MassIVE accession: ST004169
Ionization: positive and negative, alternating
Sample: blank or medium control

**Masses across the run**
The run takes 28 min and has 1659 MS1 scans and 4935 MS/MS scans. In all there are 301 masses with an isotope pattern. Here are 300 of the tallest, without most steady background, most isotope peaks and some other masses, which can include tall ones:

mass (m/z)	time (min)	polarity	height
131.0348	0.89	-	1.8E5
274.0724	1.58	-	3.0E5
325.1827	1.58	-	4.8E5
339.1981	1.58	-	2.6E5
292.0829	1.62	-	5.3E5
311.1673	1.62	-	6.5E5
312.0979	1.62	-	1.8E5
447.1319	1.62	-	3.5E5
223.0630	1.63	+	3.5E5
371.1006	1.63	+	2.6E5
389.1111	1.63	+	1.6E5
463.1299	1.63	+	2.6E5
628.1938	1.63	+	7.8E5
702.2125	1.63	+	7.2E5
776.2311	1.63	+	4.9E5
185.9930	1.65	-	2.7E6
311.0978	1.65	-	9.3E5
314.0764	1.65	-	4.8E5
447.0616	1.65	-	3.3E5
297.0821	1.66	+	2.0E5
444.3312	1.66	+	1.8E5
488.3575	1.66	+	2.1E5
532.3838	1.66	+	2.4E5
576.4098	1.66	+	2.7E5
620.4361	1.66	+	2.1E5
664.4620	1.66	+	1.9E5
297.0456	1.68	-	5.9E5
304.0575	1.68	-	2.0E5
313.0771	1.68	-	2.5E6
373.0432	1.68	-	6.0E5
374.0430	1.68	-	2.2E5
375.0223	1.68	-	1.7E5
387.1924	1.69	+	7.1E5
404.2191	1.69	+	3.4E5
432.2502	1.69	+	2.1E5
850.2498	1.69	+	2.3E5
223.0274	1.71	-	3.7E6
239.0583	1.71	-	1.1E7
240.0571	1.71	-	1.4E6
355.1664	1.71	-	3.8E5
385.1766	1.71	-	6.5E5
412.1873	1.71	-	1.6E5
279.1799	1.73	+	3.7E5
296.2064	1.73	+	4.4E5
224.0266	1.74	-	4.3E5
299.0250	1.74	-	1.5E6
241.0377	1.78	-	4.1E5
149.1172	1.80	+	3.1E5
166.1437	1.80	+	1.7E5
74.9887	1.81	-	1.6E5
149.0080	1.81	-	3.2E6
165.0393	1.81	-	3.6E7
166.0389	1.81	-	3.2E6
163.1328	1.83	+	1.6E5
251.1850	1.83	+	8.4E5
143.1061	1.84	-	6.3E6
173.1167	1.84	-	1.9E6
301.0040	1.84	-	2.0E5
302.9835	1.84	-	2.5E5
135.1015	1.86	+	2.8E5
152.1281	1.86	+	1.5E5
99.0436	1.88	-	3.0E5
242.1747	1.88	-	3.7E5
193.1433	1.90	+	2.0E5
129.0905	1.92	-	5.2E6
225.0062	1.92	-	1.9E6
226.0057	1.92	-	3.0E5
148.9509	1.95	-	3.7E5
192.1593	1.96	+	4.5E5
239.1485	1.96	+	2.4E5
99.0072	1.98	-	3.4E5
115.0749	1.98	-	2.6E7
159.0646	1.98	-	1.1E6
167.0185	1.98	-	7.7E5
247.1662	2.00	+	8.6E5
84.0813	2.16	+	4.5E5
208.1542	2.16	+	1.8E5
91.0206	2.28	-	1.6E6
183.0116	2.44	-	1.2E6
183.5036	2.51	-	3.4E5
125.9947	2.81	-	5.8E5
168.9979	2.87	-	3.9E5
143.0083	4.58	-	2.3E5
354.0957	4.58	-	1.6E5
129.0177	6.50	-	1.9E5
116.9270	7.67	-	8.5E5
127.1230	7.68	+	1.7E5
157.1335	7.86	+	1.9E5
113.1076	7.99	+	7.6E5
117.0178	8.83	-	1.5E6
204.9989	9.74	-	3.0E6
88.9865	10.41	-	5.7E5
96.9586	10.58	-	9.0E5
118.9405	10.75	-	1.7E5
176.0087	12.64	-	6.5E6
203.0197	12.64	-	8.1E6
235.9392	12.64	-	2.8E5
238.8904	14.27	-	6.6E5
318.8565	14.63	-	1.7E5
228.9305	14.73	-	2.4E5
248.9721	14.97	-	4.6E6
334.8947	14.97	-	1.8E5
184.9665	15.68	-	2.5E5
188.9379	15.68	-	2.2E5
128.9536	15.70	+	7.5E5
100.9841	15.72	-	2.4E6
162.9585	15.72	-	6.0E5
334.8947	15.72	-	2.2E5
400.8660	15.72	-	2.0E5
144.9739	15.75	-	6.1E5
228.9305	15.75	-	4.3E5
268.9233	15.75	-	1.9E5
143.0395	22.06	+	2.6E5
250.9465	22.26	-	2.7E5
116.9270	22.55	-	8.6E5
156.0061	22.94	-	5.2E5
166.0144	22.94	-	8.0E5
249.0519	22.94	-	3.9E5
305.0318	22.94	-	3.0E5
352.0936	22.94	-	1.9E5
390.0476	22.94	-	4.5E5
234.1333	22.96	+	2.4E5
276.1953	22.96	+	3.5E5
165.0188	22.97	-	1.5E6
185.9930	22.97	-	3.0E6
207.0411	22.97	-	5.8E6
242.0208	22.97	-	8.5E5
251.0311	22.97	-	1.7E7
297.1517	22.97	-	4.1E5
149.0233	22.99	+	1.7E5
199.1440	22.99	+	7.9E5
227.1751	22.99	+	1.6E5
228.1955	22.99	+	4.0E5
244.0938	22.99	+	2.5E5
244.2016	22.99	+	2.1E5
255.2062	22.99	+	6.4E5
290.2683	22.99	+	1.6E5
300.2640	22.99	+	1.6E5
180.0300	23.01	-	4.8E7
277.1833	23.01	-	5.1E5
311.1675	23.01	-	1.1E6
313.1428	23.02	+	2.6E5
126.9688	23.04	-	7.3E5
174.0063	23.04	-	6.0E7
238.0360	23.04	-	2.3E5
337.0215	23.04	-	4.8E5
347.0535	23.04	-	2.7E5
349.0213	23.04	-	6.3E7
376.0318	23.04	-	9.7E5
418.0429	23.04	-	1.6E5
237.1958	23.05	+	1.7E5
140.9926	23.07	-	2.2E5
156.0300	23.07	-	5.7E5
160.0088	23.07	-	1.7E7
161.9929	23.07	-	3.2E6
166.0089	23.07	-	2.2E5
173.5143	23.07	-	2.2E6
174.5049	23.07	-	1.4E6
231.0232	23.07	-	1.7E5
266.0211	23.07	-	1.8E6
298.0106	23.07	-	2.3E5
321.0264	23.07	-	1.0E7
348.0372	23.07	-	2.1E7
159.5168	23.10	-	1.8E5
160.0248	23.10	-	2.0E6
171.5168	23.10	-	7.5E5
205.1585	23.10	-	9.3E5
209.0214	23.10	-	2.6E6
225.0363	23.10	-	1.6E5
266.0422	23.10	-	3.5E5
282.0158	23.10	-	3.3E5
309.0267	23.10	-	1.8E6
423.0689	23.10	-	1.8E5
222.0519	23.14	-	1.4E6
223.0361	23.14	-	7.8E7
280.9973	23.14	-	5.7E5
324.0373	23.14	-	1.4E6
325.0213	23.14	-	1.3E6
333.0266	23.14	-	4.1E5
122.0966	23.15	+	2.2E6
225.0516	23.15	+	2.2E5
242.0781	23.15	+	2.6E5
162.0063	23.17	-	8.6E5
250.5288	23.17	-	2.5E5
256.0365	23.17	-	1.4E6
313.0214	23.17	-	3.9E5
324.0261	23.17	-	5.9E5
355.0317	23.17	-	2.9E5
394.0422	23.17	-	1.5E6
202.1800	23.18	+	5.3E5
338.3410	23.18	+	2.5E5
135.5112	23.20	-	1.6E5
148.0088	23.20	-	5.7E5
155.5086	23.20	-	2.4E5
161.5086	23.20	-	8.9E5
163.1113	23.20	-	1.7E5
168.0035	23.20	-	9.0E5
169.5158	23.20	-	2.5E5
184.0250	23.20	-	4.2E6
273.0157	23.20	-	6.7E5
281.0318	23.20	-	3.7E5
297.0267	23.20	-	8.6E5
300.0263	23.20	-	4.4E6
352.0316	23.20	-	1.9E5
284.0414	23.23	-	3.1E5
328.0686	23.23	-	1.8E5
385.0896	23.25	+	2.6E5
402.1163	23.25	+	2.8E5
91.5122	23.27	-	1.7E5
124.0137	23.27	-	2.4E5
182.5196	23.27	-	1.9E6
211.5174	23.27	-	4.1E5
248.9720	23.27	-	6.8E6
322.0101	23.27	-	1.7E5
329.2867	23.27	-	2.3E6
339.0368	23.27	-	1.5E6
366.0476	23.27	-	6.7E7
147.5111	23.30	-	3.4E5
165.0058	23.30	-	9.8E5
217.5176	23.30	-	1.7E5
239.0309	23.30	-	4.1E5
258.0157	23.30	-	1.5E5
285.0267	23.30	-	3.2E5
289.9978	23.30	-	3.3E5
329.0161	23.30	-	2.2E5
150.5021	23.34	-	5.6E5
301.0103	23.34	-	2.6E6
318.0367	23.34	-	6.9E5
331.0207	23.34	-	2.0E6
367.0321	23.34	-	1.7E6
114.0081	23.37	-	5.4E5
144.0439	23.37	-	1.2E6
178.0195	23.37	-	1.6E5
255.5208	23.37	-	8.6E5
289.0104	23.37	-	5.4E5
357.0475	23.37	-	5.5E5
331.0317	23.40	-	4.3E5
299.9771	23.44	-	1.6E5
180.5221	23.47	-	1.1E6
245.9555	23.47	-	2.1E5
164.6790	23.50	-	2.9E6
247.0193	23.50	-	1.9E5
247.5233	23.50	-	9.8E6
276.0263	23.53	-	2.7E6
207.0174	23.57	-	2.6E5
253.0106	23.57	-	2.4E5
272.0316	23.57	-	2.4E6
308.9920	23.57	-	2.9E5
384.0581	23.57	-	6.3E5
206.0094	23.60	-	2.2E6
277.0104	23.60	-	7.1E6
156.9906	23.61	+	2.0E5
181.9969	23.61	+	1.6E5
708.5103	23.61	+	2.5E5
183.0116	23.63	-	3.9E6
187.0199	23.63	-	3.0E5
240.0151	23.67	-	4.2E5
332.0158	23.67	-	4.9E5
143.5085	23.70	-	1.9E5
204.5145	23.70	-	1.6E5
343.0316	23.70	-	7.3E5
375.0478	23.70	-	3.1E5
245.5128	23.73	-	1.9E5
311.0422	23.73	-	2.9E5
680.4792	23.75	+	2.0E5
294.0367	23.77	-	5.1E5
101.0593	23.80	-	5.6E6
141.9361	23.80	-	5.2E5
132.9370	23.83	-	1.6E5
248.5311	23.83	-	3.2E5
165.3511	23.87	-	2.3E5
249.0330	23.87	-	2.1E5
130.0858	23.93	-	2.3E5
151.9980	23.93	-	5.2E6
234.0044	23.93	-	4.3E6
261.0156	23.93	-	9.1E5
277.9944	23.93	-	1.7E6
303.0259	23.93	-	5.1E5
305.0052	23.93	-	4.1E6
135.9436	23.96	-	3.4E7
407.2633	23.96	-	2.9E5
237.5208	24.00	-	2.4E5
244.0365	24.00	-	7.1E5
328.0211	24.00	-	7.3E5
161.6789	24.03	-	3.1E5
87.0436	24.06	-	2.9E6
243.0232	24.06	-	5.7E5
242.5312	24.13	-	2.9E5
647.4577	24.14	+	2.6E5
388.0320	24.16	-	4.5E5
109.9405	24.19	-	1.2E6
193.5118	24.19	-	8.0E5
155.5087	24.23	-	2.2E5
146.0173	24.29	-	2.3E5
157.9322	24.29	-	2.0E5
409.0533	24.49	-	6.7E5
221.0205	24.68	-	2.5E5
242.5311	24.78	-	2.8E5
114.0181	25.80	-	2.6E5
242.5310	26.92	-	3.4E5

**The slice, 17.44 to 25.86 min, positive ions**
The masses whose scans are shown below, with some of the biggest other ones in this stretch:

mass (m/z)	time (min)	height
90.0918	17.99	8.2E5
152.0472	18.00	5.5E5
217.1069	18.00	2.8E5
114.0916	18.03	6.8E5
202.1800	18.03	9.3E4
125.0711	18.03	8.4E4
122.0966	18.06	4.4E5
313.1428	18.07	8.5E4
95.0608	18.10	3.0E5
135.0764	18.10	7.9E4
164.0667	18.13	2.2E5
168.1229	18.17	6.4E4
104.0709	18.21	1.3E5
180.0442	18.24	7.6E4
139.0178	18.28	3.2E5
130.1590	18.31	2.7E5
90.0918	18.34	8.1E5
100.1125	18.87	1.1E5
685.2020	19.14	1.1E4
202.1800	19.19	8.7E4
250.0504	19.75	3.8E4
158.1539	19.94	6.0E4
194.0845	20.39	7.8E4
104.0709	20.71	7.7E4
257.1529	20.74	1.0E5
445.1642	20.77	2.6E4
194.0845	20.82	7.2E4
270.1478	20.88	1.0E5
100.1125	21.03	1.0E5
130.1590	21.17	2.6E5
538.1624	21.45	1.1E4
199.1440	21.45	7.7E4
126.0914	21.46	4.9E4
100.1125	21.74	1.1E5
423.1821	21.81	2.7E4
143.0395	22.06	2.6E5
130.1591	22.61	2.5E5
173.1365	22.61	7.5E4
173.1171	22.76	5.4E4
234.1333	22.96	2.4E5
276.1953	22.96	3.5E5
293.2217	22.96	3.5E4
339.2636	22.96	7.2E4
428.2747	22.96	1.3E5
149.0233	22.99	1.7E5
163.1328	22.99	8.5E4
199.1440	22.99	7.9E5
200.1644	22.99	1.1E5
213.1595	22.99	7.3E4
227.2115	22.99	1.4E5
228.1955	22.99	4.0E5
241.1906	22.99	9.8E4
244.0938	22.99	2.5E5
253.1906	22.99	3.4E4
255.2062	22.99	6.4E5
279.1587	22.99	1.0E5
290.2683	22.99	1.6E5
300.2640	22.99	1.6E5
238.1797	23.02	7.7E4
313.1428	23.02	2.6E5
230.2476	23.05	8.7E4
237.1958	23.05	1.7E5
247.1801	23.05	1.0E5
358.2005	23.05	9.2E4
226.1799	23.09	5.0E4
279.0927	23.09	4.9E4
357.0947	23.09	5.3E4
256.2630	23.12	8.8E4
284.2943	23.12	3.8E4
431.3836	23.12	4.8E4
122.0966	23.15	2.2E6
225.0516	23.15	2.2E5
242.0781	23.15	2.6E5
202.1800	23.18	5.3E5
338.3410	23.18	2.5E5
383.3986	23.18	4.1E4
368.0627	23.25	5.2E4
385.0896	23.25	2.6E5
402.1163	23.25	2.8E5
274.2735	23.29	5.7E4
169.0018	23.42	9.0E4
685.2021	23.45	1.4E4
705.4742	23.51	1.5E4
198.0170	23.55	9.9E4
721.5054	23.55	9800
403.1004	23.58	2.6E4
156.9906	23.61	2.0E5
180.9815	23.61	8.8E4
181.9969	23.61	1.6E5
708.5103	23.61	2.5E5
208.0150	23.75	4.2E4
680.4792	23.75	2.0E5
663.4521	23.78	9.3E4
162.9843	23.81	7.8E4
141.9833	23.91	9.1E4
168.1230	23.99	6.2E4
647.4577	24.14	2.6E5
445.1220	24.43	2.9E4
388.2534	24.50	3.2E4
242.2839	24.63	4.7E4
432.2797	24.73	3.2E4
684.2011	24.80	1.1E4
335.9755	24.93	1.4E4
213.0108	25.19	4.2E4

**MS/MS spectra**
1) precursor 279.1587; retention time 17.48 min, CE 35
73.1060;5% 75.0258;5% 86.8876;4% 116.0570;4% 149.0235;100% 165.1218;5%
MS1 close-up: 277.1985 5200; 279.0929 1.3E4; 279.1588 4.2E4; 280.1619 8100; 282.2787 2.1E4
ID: Ion formula probably C16H23O4+. Likely class: Benzene and substituted derivatives.
Candidates for C16H22O4 [M+H]+, with the chance of each: 0.26 Diisobutyl phthalate, CC(C)COC(=O)c1ccccc1C(=O)OCC(C)C; 0.06 Dibutyl phthalate, CCCCOC(=O)c1ccccc1C(=O)OCCCC; 0.04 Octyl hydrogen phthalate, CCCCCCCCOC(=O)c1ccccc1C(=O)O; 0.03 MEHP, CCCCC(CC)COC(=O)c1ccccc1C(=O)O; 0.61 other
Peak assignments: 149.0235 = C8H5O3+

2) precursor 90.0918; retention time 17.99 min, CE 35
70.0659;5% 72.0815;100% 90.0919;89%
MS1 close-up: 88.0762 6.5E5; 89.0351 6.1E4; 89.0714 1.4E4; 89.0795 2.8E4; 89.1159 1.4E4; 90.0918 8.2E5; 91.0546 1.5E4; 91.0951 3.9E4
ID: [M+H]+ of C4H11NO; a weak lead is Dimethylethanolamine, CN(C)CCO or something close to it. Likely class: Organonitrogen compounds.
Candidates for C4H11NO [M+H]+, with the chance of each: 0.45 Dimethylethanolamine, CN(C)CCO; 0.55 other
Peak assignments: 90.0919 = precursor; 72.0815 = C4H10N+ loss of H2O

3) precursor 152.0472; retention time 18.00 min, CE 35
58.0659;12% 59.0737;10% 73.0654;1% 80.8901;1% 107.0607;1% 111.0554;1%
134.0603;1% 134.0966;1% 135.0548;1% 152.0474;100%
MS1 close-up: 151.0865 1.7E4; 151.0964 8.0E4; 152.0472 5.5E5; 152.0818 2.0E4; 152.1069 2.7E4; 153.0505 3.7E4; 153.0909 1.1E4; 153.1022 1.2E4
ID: Tentatively Caprolactam, OC1=NCCCCC1 (C6H11NO, [M+K]+). Another ion of the same compound would help confirm this.
Peak assignments: 152.0474 = precursor; 73.0654 = C4H9O+ loss of C2H2KN; 58.0659 = C3H8N+ loss of C3H3KO

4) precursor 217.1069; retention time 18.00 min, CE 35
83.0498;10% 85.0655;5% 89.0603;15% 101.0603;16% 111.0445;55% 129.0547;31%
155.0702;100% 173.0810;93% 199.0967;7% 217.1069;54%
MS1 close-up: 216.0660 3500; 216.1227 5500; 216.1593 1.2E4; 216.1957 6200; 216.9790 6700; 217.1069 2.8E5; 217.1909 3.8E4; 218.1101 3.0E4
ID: Tentatively Lactone G (AA-DEG), O=C1CCCCC(=O)OCCOCCO1 (C10H16O5, [M+H]+).
Candidates for C10H16O5 [M+H]+, with the chance of each: 0.62 Lactone G (AA-DEG), O=C1CCCCC(=O)OCCOCCO1; 0.38 other
Peak assignments: 217.1069 = precursor; 199.0967 = C10H15O4+ loss of H2O; 173.0810 = C8H13O4+ loss of C2H4O; 155.0702 = C8H11O3+ loss of C2H6O2; 129.0547 = C6H9O3+ loss of C4H8O2; 111.0445 = C6H7O2+; 101.0603 = C5H9O2+; 89.0603 = C4H9O2+; 85.0655 = C5H9O+; 83.0498 = C5H7O+

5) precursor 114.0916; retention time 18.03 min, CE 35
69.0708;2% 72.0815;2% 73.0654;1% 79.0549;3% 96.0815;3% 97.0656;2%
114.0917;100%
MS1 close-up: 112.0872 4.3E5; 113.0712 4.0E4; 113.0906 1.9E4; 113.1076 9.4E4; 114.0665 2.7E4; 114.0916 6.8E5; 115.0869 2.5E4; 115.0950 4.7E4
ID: Likely Caprolactam, OC1=NCCCCC1 (C6H11NO, [M+H]+).
Candidates for C6H11NO [M+H]+, with the chance of each: 0.71 Caprolactam, OC1=NCCCCC1; 0.29 other
Peak assignments: 114.0917 = precursor; 97.0656 = C6H9O+ loss of NH3; 96.0815 = C6H10N+ loss of H2O; 79.0549 = C6H7+ loss of H2O + NH3; 73.0654 = C4H9O+ loss of C2H3N; 72.0815 = C4H10N+ loss of C2H2O; 69.0708 = C5H9+ loss of CH3NO

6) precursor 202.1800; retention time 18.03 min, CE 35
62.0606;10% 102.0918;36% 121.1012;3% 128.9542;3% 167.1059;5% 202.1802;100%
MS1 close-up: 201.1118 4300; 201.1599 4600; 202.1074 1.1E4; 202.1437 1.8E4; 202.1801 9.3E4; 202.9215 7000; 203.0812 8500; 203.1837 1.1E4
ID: [M+H]+ of C11H23NO2; probably 4-Hydroxy-1-(2-hydroxyethyl)-2,2,6,6-tetramethylpiperidine, CC1(C)CC(O)CC(C)(C)N1CCO or a near isomer.
Candidates for C11H23NO2 [M+H]+, with the chance of each: 0.28 4-Hydroxy-1-(2-hydroxyethyl)-2,2,6,6-tetramethylpiperidine, CC1(C)CC(O)CC(C)(C)N1CCO; 0.72 other
Peak assignments: 202.1802 = precursor; 121.1012 = C9H13+; 102.0918 = C5H12NO+; 62.0606 = C2H8NO+

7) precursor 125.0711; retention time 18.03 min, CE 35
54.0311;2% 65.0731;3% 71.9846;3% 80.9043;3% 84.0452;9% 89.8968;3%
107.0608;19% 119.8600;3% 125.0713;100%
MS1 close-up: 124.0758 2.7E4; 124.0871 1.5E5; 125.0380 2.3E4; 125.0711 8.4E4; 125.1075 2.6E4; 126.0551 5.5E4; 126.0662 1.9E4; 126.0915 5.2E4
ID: Ion formula probably C6H9N2O+.
Candidates for C6H8N2O [M+H]+, with the chance of each: 0.07 2,4-dihydro-1H-pyrrolo[1,2-b]pyrazol-4-ol, OC1C=CN2NCC=C12; 0.04 3-hydroxyhexanedinitrile, N#CCCC(O)CC#N; 0.04 N-(2-formylprop-2-enylidene)ethanimidamide, C=C(C=O)C=NC(C)=N; 0.03 3-(1H-imidazol-2-yl)prop-2-en-1-ol, OCC=Cc1ncc[nH]1; 0.82 other
Peak assignments: 125.0713 = precursor; 107.0608 = C6H7N2+ loss of H2O; 84.0452 = C4H6NO+ loss of C2H3N

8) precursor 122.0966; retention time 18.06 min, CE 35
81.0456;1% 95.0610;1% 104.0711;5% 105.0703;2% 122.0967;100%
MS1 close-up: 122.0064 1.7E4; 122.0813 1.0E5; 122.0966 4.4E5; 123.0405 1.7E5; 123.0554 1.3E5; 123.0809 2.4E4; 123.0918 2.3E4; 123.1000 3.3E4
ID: Ion formula probably C8H12N+.

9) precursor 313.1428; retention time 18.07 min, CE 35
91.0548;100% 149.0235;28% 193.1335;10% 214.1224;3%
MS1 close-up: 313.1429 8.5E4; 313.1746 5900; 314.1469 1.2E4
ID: [M+H]+ of C19H20O4; probably Benzyl butyl phthalate, CCCCOC(=O)c1ccccc1C(=O)OCc1ccccc1 or a near isomer. Likely class: Benzene and substituted derivatives.
Peak assignments: 149.0235 = C8H5O3+; 91.0548 = C7H7+

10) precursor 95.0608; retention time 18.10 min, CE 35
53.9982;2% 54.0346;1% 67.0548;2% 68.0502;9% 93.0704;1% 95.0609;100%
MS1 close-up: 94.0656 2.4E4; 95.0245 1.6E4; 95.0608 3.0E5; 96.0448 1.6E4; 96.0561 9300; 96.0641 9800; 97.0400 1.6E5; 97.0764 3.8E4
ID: Likely formula C5H6N2 ([M+H]+, ion C5H7N2+).
Candidates for C5H6N2 [M+H]+, with the chance of each: 0.09 2-methylpyrazine, Cc1cnccn1; 0.07 1-Vinylimidazole, C=Cn1ccnc1; 0.84 other
Peak assignments: 95.0609 = precursor; 68.0502 = C4H6N+ loss of HCN; 54.0346 = C3H4N+ loss of C2H3N

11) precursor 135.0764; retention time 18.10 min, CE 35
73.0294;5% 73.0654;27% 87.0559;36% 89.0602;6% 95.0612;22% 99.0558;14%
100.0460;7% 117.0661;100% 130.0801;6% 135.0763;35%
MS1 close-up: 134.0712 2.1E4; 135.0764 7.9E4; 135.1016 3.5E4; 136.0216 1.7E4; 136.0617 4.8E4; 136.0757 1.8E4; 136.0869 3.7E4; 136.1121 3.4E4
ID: Likely formula C4H10N2O3 ([M+H]+, ion C4H11N2O3+).
Peak assignments: 135.0763 = precursor; 117.0661 = C4H9N2O2+ loss of H2O; 99.0558 = C4H7N2O+ loss of 2 H2O; 87.0559 = C3H7N2O+ loss of CH4O2; 73.0294 = C3H5O2+ loss of CH6N2O

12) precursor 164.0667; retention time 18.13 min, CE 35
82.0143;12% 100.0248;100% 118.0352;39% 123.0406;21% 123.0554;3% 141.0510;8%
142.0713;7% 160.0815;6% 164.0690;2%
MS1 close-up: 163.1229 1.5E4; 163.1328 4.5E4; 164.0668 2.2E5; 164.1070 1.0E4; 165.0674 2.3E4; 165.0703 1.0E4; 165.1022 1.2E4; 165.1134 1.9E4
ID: Likely magnesium adduct ion: MgC6H10N3O+.

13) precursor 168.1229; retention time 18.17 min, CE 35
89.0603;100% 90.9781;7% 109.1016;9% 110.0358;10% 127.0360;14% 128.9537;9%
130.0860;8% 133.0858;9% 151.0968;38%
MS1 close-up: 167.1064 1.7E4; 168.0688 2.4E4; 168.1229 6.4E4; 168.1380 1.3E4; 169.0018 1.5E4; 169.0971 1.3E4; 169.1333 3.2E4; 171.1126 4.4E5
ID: [M+NH4]+ of C6H14O4; a weak lead is Triethylene glycol, OCCOCCOCCO or something close to it. Likely class: Organooxygen compounds.
Candidates for C6H14O4 [M+NH4]+, with the chance of each: 0.47 Triethylene glycol, OCCOCCOCCO; 0.53 other
Peak assignments: 151.0968 = C6H15O4+ loss of NH3; 133.0858 = C6H13O3+ loss of H2O + NH3; 89.0603 = C4H9O2+

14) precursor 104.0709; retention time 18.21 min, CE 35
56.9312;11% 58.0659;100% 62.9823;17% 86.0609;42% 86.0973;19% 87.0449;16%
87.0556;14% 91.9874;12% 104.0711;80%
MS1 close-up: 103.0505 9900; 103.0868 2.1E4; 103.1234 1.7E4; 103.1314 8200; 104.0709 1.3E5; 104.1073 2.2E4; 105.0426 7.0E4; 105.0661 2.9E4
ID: Likely formula C4H9NO2 ([M+H]+, ion C4H10NO2+).
Peak assignments: 104.0711 = precursor; 87.0449 = C4H7O2+ loss of NH3; 86.0609 = C4H8NO+ loss of H2O; 58.0659 = C3H8N+ loss of CH2O2

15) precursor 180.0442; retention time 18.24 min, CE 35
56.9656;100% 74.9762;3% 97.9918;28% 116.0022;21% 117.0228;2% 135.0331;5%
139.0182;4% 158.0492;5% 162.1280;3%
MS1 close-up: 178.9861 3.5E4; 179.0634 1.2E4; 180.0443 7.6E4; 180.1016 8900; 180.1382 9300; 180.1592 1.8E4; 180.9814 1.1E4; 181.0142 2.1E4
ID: Likely calcium adduct ion: CaC6H10N3O+.

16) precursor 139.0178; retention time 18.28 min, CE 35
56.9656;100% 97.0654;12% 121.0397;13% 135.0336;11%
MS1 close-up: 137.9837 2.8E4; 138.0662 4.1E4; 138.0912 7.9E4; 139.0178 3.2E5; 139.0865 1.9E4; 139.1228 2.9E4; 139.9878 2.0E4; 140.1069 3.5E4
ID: Likely inorganic or metal-containing ion. This scan alone may not settle the call.

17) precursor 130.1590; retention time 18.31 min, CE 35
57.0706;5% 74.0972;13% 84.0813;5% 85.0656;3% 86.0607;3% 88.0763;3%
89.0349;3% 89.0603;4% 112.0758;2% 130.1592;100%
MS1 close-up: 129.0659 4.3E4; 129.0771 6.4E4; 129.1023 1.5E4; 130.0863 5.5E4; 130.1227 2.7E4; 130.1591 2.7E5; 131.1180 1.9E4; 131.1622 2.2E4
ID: The ion is C8H20N+.

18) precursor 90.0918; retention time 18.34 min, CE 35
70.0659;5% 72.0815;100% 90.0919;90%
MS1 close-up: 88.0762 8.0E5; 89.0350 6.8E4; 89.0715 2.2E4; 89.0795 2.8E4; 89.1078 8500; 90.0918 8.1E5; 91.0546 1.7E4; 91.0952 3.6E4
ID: [M+H]+ of C4H11NO; a weak lead is Dimethylethanolamine, CN(C)CCO or something close to it. Likely class: Organonitrogen compounds.
Candidates for C4H11NO [M+H]+, with the chance of each: 0.45 Dimethylethanolamine, CN(C)CCO; 0.55 other
Peak assignments: 90.0919 = precursor; 72.0815 = C4H10N+ loss of H2O

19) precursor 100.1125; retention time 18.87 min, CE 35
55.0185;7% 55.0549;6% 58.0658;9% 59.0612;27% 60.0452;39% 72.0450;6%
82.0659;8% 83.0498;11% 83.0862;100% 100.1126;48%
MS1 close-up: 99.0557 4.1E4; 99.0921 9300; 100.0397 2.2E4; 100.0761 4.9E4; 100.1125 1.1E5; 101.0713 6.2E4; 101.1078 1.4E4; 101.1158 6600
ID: The ion is C6H14N+.
Peak assignments: 100.1126 = precursor; 83.0862 = C6H11+ loss of NH3; 58.0658 = C3H8N+ loss of C3H6; 55.0549 = C4H7+ loss of C2H7N

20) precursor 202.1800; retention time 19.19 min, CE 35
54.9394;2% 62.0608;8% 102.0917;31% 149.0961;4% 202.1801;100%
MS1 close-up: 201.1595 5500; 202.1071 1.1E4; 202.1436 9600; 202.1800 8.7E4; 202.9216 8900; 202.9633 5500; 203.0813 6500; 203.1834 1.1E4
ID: The ion is C11H24NO2+.
Peak assignments: 202.1801 = precursor; 102.0917 = C5H12NO+; 62.0608 = C2H8NO+

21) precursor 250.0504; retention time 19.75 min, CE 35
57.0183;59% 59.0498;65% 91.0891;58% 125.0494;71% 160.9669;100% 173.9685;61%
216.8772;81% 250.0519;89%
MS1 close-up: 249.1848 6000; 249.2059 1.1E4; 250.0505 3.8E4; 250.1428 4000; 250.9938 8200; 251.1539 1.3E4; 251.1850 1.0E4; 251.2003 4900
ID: Ion formula probably C7H17KNO4S+. Another ion of the same compound would help confirm this.

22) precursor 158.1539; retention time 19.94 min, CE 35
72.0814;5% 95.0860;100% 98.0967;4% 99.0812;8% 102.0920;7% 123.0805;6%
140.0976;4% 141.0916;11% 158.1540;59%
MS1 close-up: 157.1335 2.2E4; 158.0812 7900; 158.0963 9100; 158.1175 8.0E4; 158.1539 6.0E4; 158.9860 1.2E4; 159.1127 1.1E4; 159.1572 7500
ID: Ion formula probably C9H20NO+. The spectrum may be mixed.
Peak assignments: 158.1540 = precursor; 102.0920 = C5H12NO+ loss of C4H8; 99.0812 = C6H11O+ loss of C3H9N; 98.0967 = C6H12N+ loss of C3H8O; 95.0860 = C7H11+; 72.0814 = C4H10N+ loss of C5H10O

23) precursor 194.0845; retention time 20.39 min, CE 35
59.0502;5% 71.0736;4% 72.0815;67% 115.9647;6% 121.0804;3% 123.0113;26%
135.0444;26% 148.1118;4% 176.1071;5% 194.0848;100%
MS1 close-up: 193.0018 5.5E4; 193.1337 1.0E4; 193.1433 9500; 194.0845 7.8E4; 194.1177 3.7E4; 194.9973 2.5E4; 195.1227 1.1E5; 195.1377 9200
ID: The ion is C7H16NO3S+. Another ion of the same compound would help confirm this.
Peak assignments: 194.0848 = precursor; 123.0113 = C3H7O3S+ loss of C4H9N; 72.0815 = C4H10N+; 59.0502 = C3H7O+

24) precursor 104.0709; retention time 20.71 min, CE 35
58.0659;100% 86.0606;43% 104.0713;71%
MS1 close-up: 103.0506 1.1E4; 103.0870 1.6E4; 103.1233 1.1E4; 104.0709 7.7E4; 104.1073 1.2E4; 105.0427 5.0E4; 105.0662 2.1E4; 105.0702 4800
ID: [M+H]+ of C4H9NO2; a weak lead is 3-aminoisobutanoic acid, CC(CN)C(=O)O or something close to it.
Candidates for C4H9NO2 [M+H]+, with the chance of each: 0.35 3-aminoisobutanoic acid, CC(CN)C(=O)O; 0.65 other
Peak assignments: 104.0713 = precursor; 86.0606 = C4H8NO+ loss of H2O; 58.0659 = C3H8N+ loss of CH2O2

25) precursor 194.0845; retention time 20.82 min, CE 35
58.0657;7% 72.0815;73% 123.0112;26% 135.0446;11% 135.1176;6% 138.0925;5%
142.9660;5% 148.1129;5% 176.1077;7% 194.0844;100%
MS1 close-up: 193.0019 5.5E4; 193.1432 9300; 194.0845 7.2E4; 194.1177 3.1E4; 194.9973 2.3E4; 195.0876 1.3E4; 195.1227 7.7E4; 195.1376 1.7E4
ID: Ion formula probably C7H16NO3S+.
Peak assignments: 194.0844 = precursor; 123.0112 = C3H7O3S+ loss of C4H9N; 72.0815 = C4H10N+; 58.0657 = C3H8N+

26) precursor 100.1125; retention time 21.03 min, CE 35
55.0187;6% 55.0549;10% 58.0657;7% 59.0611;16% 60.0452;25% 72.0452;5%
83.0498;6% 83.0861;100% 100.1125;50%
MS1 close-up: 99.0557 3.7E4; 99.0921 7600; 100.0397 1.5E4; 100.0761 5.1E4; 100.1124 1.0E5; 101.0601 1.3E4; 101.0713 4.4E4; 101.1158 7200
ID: The ion is C6H14N+. Likely class: Organonitrogen compounds.
Peak assignments: 100.1125 = precursor; 83.0861 = C6H11+ loss of NH3; 58.0657 = C3H8N+ loss of C3H6; 55.0549 = C4H7+ loss of C2H7N

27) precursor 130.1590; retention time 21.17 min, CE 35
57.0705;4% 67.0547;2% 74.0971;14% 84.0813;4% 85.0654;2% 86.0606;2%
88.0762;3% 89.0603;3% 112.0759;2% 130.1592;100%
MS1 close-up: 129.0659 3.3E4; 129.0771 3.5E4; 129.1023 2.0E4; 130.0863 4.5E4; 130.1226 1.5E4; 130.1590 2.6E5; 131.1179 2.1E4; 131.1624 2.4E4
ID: The ion is C8H20N+. Likely class: Organonitrogen compounds.
Peak assignments: 130.1592 = precursor; 74.0971 = C4H12N+ loss of C4H8; 57.0705 = C4H9+ loss of C4H11N

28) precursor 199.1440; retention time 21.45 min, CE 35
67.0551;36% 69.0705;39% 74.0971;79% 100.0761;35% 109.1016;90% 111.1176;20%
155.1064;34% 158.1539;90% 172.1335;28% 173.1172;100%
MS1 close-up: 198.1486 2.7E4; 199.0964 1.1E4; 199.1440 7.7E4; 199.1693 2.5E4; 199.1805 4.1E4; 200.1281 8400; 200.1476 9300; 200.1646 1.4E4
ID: The ion is C10H19N2O2+. The spectrum may be mixed.
Peak assignments: 172.1335 = C9H18NO2+ loss of HCN; 155.1064 = C9H15O2+ loss of CH4N2; 111.1176 = C8H15+ loss of C2H4N2O2; 109.1016 = C8H13+ loss of C2H6N2O2; 100.0761 = C5H10NO+ loss of C5H9NO; 74.0971 = C4H12N+; 69.0705 = C5H9+; 67.0551 = C5H7+

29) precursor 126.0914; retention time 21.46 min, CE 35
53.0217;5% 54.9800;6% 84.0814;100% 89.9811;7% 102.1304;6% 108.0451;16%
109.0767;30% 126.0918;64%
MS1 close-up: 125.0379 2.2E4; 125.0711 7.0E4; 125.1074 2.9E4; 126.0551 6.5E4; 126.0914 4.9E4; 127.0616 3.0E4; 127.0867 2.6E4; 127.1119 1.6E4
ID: Ion formula probably C7H12NO+. The spectrum may be mixed.
Peak assignments: 126.0918 = precursor; 84.0814 = C5H10N+ loss of C2H2O

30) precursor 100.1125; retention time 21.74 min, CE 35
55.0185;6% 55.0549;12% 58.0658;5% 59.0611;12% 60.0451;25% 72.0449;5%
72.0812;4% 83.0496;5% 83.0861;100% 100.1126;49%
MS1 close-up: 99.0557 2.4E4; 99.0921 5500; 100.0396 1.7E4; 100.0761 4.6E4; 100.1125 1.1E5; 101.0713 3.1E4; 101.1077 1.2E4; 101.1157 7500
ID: The ion is C6H14N+. This scan alone may not settle the call.
Peak assignments: 100.1126 = precursor; 83.0861 = C6H11+ loss of NH3; 72.0812 = C4H10N+ loss of C2H4; 58.0658 = C3H8N+ loss of C3H6; 55.0549 = C4H7+ loss of C2H7N

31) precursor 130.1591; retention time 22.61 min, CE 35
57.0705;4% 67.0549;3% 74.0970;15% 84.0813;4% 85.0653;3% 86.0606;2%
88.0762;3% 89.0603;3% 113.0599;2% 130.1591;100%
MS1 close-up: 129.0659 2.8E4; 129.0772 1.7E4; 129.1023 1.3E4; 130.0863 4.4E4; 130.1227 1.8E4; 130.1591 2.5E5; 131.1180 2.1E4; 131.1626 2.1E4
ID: The ion is C8H20N+.

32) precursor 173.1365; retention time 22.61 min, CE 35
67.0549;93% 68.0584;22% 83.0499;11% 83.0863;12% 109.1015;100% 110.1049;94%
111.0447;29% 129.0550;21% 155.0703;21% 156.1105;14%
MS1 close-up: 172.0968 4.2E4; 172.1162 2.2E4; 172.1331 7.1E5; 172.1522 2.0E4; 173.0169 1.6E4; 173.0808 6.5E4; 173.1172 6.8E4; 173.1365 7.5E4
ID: The ion is C9H18NO2+. The selected precursor is its M+1 isotope peak. The spectrum may be mixed.

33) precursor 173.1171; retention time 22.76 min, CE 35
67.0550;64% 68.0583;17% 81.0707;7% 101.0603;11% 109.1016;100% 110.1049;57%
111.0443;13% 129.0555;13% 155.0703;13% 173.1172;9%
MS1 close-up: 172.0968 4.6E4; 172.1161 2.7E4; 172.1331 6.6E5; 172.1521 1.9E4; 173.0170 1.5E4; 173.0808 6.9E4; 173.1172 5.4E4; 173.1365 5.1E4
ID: Likely formula C9H16O3 ([M+H]+, ion C9H17O3+). The spectrum may be mixed.
Peak assignments: 173.1172 = precursor; 129.0555 = C6H9O3+ loss of C3H8; 111.0443 = C6H7O2+; 109.1016 = C8H13+ loss of CH2O2 + H2O; 101.0603 = C5H9O2+ loss of C4H8O; 81.0707 = C6H9+ loss of C3H8O3; 67.0550 = C5H7+

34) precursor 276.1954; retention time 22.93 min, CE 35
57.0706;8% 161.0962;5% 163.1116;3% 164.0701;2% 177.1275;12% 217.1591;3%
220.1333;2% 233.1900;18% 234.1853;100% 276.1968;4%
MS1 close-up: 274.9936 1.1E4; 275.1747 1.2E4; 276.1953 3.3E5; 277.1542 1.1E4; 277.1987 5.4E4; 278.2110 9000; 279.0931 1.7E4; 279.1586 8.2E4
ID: The ion is C17H26NO2+.
Peak assignments: 276.1968 = precursor; 234.1853 = C15H24NO+ loss of C2H2O; 233.1900 = C16H25O+ loss of HNCO; 177.1275 = C12H17O+ loss of C5H9NO; 161.0962 = C11H13O+; 57.0706 = C4H9+

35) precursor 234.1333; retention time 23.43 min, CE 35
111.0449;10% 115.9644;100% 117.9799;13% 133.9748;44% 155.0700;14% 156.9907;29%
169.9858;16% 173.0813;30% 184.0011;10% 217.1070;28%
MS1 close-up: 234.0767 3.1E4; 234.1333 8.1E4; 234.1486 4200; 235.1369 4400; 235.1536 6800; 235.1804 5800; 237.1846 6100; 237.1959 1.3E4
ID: The ion is C10H20NO5+. Another ion of the same compound would help confirm this. Much of the strong signal is not assigned to this ion.

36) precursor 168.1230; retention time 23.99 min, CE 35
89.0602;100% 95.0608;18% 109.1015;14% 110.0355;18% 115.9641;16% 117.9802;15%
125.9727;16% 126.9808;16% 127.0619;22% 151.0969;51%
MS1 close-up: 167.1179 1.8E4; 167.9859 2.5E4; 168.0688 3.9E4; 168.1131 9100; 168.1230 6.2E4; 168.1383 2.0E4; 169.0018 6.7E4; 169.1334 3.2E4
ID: Ion formula probably C6H18NO4+. The call may need more than this one scan. The spectrum may be mixed.

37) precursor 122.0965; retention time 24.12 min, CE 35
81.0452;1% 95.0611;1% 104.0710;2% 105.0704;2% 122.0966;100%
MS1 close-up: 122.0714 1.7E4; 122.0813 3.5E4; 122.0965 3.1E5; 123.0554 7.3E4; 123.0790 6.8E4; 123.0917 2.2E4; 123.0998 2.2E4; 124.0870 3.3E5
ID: Ion formula probably C8H12N+.

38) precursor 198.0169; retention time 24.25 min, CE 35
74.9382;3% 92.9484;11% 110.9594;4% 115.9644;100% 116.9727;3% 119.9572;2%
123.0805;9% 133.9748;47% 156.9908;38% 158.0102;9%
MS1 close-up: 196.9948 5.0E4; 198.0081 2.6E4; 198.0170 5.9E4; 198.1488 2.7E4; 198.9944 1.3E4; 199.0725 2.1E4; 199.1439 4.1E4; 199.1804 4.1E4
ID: Likely inorganic or metal-containing ion. The spectrum may be mixed.

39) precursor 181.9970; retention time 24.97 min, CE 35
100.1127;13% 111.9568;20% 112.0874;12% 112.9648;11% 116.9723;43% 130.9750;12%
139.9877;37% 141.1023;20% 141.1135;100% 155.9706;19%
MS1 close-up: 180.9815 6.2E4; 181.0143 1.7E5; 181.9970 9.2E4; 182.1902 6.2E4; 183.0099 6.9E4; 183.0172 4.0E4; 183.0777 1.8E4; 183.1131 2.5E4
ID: Likely nickel adduct ion: NiC4H9N2ONa+. The spectrum may be mixed.

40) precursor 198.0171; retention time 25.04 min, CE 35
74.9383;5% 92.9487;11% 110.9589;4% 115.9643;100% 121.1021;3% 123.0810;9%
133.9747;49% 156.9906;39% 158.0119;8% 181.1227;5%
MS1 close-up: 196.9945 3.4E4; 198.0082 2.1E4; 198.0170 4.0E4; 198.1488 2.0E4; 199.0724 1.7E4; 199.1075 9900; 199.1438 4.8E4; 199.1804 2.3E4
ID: Likely inorganic or metal-containing ion. The spectrum may be mixed.

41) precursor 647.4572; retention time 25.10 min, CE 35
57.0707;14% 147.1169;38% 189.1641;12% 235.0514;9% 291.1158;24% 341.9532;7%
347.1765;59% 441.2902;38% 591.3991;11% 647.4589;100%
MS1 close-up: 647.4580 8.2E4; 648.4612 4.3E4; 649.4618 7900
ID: Tentatively Irgafos 168, CC(C)(C)c1ccc(OP(Oc2ccc(C(C)(C)C)cc2C(C)(C)C)Oc2ccc(C(C)(C)C)cc2C(C)(C)C)c(C(C)(C)C)c1 (C42H63O3P, [M+H]+). Likely class: Benzene and substituted derivatives.
Candidates for C42H63O3P [M+H]+, with the chance of each: 0.59 Irgafos 168, CC(C)(C)c1ccc(OP(Oc2ccc(C(C)(C)C)cc2C(C)(C)C)Oc2ccc(C(C)(C)C)cc2C(C)(C)C)c(C(C)(C)C)c1; 0.04 tris(3,5-ditert-butylphenyl) phosphite, CC(C)(C)c1cc(OP(Oc2cc(C(C)(C)C)cc(C(C)(C)C)c2)Oc2cc(C(C)(C)C)cc(C(C)(C)C)c2)cc(C(C)(C)C)c1; 0.37 other
Peak assignments: 647.4589 = precursor; 591.3991 = C38H56O3P+ loss of C4H8; 347.1765 = C20H28O3P+; 235.0514 = C12H12O3P+; 189.1641 = C14H21+; 147.1169 = C11H15+; 57.0707 = C4H9+

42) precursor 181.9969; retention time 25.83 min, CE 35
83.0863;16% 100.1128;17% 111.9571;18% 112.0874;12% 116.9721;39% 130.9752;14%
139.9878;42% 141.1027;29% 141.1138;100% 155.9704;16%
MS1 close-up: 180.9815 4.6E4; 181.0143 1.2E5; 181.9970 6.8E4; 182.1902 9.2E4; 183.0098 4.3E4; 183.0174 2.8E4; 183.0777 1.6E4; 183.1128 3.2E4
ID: Likely nickel adduct ion: NiC4H9N2ONa+. The spectrum may be mixed.

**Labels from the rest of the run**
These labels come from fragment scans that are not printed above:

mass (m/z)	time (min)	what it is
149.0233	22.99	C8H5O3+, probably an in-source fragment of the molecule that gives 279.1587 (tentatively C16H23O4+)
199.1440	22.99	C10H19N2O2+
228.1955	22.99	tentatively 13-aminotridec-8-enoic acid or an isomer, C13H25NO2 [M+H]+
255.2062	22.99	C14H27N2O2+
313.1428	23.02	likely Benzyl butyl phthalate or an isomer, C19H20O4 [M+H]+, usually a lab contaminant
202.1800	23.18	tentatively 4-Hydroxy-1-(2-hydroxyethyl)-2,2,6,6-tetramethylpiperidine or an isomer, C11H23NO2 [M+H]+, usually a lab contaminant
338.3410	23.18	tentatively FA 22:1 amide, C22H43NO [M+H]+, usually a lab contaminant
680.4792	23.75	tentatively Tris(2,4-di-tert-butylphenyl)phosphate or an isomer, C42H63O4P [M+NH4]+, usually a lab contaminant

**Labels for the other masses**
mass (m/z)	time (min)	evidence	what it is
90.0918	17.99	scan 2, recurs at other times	tentatively Dimethylethanolamine or an isomer, C4H11NO [M+H]+ (perhaps background, or a peak's tail)
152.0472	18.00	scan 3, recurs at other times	tentatively Caprolactam, C6H11NO [M+K]+, usually a lab contaminant (perhaps background, or a peak's tail)
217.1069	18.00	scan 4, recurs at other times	tentatively Lactone G (AA-DEG), C10H16O5 [M+H]+, usually a lab contaminant (perhaps background, or a peak's tail)
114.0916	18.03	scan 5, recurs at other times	likely Caprolactam, C6H11NO [M+H]+, usually a lab contaminant (perhaps background, or a peak's tail)
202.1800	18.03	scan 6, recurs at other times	likely 4-Hydroxy-1-(2-hydroxyethyl)-2,2,6,6-tetramethylpiperidine or an isomer, C11H23NO2 [M+H]+, usually a lab contaminant (perhaps background, or a peak's tail)
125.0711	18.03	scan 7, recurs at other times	tentatively C6H9N2O+ (perhaps background, or a peak's tail)
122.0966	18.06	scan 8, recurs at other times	tentatively C8H12N+ (perhaps background, or a peak's tail)
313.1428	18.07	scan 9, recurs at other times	likely Benzyl butyl phthalate or an isomer, C19H20O4 [M+H]+, usually a lab contaminant (perhaps background, or a peak's tail)
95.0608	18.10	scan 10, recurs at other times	probably C5H6N2 [M+H]+ (perhaps background, or a peak's tail)
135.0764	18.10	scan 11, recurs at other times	probably C4H10N2O3 [M+H]+ (perhaps background, or a peak's tail)
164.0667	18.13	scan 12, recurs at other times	probably a magnesium adduct ion (perhaps background, or a peak's tail)
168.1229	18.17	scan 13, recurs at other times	tentatively Triethylene glycol or an isomer, C6H14O4 [M+NH4]+, usually a lab contaminant (perhaps background, or a peak's tail)
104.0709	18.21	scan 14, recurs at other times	probably C4H9NO2 [M+H]+ (perhaps background, or a peak's tail)
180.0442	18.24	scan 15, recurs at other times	probably a calcium adduct ion (perhaps background, or a peak's tail)
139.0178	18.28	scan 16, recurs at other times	probably an inorganic or metal-containing ion (perhaps background, or a peak's tail)
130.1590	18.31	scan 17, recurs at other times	probably C8H20N+ (perhaps background, or a peak's tail)
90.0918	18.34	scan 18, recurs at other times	tentatively Dimethylethanolamine or an isomer, C4H11NO [M+H]+ (perhaps background, or a peak's tail)
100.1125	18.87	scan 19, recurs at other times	C6H14N+ (perhaps background, or a peak's tail)
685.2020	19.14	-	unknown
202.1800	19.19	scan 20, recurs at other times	C11H24NO2+ (perhaps background, or a peak's tail)
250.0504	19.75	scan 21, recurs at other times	tentatively C7H17KNO4S+ (perhaps background, or a peak's tail)
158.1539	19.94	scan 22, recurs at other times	tentatively C9H20NO+ (the spectrum may be mixed) (perhaps background, or a peak's tail)
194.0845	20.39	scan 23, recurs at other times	probably C7H16NO3S+ (perhaps background, or a peak's tail)
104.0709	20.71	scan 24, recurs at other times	tentatively 3-aminoisobutanoic acid or an isomer, C4H9NO2 [M+H]+ (perhaps background, or a peak's tail)
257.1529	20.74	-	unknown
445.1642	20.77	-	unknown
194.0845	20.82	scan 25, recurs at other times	tentatively C7H16NO3S+ (perhaps background, or a peak's tail)
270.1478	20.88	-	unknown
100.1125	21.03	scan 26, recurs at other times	C6H14N+ (perhaps background, or a peak's tail)
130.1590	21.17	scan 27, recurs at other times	C8H20N+ (perhaps background, or a peak's tail)
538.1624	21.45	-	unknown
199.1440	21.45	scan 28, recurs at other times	C10H19N2O2+ (the spectrum may be mixed) (perhaps background, or a peak's tail)
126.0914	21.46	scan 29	tentatively C7H12NO+ (the spectrum may be mixed)
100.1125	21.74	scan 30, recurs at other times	probably C6H14N+ (perhaps background, or a peak's tail)
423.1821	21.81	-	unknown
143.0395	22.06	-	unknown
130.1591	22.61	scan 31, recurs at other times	probably C8H20N+ (perhaps background, or a peak's tail)
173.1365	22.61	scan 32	perhaps an isotope peak of C9H18NO2+
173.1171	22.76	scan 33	probably C9H16O3 [M+H]+ (the spectrum may be mixed)
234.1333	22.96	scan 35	probably C10H20NO5+ (the spectrum may be mixed)
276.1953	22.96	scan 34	C17H26NO2+
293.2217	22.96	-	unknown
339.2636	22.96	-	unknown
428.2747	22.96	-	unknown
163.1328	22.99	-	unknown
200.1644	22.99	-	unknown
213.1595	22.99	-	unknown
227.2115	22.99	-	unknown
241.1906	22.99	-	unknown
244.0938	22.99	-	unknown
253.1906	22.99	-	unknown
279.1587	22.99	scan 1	tentatively C16H23O4+
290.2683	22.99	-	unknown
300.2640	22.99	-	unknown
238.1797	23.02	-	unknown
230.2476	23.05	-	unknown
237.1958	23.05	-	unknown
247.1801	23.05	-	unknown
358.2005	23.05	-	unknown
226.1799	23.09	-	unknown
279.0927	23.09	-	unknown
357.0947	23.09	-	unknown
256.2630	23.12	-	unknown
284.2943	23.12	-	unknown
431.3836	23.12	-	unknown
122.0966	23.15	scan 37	tentatively C8H12N+
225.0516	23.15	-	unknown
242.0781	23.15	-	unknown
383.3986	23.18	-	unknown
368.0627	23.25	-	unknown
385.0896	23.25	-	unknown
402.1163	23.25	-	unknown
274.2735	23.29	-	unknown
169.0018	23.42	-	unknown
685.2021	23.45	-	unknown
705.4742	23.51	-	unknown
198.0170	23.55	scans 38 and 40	probably an inorganic or metal-containing ion
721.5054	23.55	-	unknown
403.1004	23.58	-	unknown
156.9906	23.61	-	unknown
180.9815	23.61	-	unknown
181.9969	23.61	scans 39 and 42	probably a nickel adduct ion
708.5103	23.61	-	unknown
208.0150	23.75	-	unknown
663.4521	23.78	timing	probably [M+H]+ of the molecule that gives 680.4792 (tentatively Tris(2,4-di-tert-butylphenyl)phosphate or an isomer), usually a lab contaminant
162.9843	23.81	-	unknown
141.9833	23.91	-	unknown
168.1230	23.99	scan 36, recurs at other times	tentatively C6H18NO4+ (the spectrum may be mixed) (perhaps background, or a peak's tail)
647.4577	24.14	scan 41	tentatively Irgafos 168, C42H63O3P [M+H]+, usually a lab contaminant
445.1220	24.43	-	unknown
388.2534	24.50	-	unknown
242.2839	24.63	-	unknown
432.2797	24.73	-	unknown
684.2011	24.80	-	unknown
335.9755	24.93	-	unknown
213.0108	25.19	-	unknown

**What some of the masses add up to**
- At 23.75 min, 2 masses probably come from one molecule, tentatively Tris(2,4-di-tert-butylphenyl)phosphate or an isomer (C42H63O4P), usually a lab contaminant: 680.4792 [M+NH4]+ and 663.4521 [M+H]+.